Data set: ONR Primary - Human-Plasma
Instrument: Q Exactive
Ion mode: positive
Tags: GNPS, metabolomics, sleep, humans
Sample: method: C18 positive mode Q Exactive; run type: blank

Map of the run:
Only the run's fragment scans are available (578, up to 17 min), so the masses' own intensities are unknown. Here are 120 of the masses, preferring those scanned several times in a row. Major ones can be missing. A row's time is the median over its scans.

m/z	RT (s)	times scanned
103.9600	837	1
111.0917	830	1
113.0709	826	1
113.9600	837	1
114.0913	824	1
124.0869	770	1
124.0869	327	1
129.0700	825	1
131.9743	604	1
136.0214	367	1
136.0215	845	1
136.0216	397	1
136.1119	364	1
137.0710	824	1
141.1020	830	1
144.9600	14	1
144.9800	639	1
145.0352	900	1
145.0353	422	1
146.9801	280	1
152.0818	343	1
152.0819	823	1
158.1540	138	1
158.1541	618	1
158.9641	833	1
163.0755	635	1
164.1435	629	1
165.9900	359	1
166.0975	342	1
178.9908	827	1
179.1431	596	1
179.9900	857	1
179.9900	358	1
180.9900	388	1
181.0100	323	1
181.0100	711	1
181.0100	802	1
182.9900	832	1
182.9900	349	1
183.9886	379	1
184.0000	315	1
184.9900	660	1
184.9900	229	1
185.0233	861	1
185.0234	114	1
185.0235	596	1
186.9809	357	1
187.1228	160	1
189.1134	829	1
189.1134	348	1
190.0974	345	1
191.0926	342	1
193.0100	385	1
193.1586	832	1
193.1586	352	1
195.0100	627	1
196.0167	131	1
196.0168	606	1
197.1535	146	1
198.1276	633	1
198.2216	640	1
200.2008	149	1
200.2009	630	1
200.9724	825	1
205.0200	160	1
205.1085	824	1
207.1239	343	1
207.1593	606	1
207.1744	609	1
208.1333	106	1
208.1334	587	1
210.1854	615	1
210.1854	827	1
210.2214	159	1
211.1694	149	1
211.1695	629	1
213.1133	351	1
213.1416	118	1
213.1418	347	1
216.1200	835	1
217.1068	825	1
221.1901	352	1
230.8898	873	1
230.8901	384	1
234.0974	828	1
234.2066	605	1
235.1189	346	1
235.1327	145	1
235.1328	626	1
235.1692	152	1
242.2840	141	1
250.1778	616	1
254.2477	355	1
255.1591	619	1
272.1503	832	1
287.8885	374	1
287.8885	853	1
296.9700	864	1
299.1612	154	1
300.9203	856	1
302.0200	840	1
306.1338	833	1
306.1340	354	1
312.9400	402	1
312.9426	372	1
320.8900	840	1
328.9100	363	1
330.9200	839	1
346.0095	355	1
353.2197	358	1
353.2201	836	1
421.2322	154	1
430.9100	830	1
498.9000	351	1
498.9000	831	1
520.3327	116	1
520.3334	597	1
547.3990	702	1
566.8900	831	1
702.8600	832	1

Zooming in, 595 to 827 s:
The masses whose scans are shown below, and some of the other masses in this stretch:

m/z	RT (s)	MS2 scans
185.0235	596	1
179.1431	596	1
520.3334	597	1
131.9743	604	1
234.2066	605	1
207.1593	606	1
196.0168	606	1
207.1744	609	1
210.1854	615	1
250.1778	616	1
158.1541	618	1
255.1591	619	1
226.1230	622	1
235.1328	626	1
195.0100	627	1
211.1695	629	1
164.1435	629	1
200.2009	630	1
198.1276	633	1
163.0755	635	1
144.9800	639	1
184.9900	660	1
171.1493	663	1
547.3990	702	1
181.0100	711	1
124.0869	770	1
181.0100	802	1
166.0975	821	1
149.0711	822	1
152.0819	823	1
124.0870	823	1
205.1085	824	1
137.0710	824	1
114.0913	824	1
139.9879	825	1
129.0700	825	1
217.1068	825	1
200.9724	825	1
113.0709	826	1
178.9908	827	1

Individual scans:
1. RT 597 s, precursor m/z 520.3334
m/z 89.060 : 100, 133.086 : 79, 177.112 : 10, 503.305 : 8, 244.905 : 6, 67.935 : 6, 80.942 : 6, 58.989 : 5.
undecaethylene glycol, OCCOCCOCCOCCOCCOCCOCCOCCOCCOCCOCCO or a close isomer (C22H46O12, [M+NH4]+). Estimated probability 0.95.
Assigned peaks:
  503.305: C22H47O12+ loss of NH3
  177.112: C8H17O4+
  133.086: C6H13O3+
  89.060: C4H9O2+
Possible structures for C22H46O12 [M+NH4]+ (probability):
  undecaethylene glycol, OCCOCCOCCOCCOCCOCCOCCOCCOCCOCCOCCO: 0.47
  something else: 0.53

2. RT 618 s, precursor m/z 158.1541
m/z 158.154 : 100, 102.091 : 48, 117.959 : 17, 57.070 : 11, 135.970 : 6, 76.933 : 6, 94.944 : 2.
Likely formula C9H19NO ([M+H]+, ion C9H20NO+). Estimated probability 0.91.
Assigned peaks:
  158.154: precursor
  102.091: C5H12NO+ loss of C4H8
  57.070: C4H9+ loss of C5H11NO

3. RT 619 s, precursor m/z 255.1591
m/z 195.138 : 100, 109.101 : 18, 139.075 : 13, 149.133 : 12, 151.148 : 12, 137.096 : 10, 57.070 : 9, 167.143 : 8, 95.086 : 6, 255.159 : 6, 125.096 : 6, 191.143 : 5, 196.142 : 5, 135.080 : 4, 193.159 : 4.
Composition C14H23O4+; not identified further. Estimated probability 0.99.
Assigned peaks:
  255.159: precursor
  195.138: C12H19O2+ loss of C2H4O2
  193.159: C13H21O+ loss of CH2O3
  191.143: C13H19O+ loss of CH2O2 + H2O
  167.143: C11H19O+ loss of C3H4O3
  151.148: C11H19+ loss of C3H4O4
  149.133: C11H17+ loss of C3H6O4
  139.075: C8H11O2+ loss of C6H12O2
  137.096: C9H13O+ loss of C5H10O3
  135.080: C9H11O+ loss of C5H12O3
  125.096: C8H13O+ loss of C6H10O3
  109.101: C8H13+ loss of C6H10O4
  95.086: C7H11+ loss of C7H12O4
  57.070: C4H9+ loss of C10H14O4

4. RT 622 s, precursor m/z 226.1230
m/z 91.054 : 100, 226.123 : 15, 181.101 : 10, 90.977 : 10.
Composition C15H16NO+; not identified further. Estimated probability 1.00.
Assigned peaks:
  226.123: precursor
  181.101: C14H13+ loss of CH3NO
  91.054: C7H7+ loss of C8H9NO

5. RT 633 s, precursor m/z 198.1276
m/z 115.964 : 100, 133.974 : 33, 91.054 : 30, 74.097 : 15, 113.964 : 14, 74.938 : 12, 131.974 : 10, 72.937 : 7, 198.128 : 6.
Composition C14H16N+; not identified further. Some main peaks are unassigned, so the spectrum may be mixed.

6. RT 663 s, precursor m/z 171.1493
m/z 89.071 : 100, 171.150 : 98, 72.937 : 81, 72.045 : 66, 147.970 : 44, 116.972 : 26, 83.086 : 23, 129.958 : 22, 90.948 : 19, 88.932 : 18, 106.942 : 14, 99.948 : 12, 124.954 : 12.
Ion formula probably C9H19N2O+. This spectrum alone may not be enough to confirm it.

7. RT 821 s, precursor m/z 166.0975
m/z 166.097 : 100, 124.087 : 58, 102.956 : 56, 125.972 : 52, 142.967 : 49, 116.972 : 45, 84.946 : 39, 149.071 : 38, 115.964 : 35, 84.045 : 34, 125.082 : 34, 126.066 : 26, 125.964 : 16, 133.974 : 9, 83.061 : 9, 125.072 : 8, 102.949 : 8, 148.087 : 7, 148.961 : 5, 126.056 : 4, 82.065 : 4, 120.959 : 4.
Composition C8H12N3O+; not identified further. Some main peaks are unassigned, so the spectrum may be mixed.

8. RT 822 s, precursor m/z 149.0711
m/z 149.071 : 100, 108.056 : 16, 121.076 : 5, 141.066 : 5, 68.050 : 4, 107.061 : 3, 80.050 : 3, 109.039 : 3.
Composition C8H9N2O+; not identified further.

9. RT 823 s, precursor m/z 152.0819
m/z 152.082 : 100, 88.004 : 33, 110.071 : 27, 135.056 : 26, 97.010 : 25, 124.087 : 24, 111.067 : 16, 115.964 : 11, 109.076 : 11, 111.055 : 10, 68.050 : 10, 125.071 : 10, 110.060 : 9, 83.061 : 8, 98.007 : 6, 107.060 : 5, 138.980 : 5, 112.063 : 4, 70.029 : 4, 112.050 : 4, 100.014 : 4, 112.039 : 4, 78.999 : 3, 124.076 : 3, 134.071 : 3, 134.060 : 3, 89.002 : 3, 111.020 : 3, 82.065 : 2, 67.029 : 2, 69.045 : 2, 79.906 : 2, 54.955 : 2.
Ion formula probably C7H10N3O+. Estimated probability 0.72.
Assigned peaks:
  152.082: precursor
  135.056: C7H7N2O+ loss of NH3
  134.071: C7H8N3+ loss of H2O
  125.071: C6H9N2O+ loss of HCN
  124.087: C6H10N3+ loss of CO
  112.050: C4H6N3O+ loss of C3H4
  111.055: C5H7N2O+ loss of C2H3N
  110.071: C5H8N3+ loss of C2H2O
  110.060: C6H8NO+ loss of CH2N2
  109.076: C6H9N2+ loss of HNCO
  107.060: C6H7N2+ loss of CH3NO
  83.061: C4H7N2+ loss of C3H3NO
  82.065: C5H8N+ loss of C2H2N2O
  70.029: C3H4NO+ loss of C4H6N2
  69.045: C3H5N2+ loss of C4H5NO
  68.050: C4H6N+ loss of C3H4N2O
  67.029: C3H3N2+ loss of C4H7NO

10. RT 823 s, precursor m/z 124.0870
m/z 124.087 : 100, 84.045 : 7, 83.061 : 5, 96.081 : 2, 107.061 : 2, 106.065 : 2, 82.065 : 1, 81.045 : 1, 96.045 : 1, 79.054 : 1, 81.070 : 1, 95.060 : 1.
Composition C6H10N3+; not identified further.

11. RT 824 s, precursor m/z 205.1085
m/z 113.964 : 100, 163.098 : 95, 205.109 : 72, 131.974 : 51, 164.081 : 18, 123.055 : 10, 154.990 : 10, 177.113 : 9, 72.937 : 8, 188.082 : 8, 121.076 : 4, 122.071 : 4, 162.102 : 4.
Composition C10H13N4O+; not identified further. This ion alone may not settle the call.

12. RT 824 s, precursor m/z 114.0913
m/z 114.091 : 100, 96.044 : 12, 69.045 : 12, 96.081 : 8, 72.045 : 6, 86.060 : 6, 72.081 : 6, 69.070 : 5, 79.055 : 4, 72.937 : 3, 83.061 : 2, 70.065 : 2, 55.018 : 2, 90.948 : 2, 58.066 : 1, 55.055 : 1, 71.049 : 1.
Likely formula C6H11NO ([M+H]+, ion C6H12NO+). Estimated probability 0.85.
Assigned peaks:
  114.091: precursor
  96.081: C6H10N+ loss of H2O
  86.060: C4H8NO+ loss of C2H4
  79.055: C6H7+ loss of H2O + NH3
  72.081: C4H10N+ loss of C2H2O
  72.045: C3H6NO+ loss of C3H6
  70.065: C4H8N+ loss of C2H4O
  69.070: C5H9+ loss of CH3NO
  58.066: C3H8N+ loss of C3H4O
  55.055: C4H7+ loss of C2H5NO
  55.018: C3H3O+ loss of C3H9N
Possible structures for C6H11NO [M+H]+ (probability):
  Caprolactam, OC1=NCCCCC1: 0.19
  3-iminohexan-2-one, CCCC(=N)C(C)=O: 0.11
  1-imino-4-methylpentan-2-one, CC(C)CC(=O)C=N: 0.03
  something else: 0.67

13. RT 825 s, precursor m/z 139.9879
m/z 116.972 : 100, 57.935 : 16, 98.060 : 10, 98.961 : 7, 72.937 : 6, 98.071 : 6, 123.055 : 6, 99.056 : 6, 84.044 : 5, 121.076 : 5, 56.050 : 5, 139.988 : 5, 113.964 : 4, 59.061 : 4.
Likely inorganic or metal-containing ion. This scan alone may not settle the call. Estimated probability 0.78.

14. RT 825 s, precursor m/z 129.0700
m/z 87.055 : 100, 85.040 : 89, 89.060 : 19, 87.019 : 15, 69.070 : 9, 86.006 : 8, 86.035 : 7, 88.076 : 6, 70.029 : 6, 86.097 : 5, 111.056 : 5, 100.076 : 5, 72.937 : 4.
No formula scored well. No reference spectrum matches.

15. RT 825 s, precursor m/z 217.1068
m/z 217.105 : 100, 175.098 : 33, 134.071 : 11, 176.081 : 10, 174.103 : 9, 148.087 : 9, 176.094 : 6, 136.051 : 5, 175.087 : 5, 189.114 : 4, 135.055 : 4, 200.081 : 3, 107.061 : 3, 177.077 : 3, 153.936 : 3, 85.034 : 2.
No formula scored well. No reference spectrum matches.

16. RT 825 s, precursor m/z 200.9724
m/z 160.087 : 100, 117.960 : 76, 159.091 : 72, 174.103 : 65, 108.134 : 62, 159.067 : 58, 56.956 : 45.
Likely inorganic or metal-containing ion. This scan alone may not settle the call. Estimated probability 0.78.

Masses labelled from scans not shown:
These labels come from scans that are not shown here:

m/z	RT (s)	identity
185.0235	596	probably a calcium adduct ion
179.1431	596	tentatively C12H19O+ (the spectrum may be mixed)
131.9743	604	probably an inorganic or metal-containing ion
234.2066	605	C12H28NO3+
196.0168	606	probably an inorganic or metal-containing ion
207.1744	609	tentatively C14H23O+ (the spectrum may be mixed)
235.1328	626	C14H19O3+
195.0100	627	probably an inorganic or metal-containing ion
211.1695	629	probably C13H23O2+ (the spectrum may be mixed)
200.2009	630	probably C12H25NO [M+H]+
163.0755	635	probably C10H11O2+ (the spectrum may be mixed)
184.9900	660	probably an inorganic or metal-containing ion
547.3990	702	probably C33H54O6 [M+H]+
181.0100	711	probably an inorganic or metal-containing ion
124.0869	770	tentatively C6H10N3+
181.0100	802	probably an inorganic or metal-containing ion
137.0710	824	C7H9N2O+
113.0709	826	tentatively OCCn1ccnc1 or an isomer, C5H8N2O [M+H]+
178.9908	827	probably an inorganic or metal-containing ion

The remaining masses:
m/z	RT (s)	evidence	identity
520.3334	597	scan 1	undecaethylene glycol or an isomer, C22H46O12 [M+NH4]+, usually a lab contaminant
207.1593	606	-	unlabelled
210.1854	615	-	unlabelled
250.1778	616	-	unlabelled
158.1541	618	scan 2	probably C9H19NO [M+H]+
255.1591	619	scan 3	C14H23O4+
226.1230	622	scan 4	C15H16NO+
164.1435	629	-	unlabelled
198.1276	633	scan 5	probably C14H16N+ (the spectrum may be mixed)
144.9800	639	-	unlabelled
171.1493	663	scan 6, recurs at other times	tentatively C9H19N2O+ (perhaps background, or a peak's tail)
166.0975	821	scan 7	probably C8H12N3O+ (the spectrum may be mixed)
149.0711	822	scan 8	probably C8H9N2O+
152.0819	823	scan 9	tentatively C7H10N3O+
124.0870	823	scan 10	probably C6H10N3+
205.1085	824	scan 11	probably C10H13N4O+
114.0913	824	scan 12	probably C6H11NO [M+H]+
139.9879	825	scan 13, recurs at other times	probably an inorganic or metal-containing ion (perhaps background, or a peak's tail)
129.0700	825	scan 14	unlabelled
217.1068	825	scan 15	unlabelled
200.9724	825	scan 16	probably an inorganic or metal-containing ion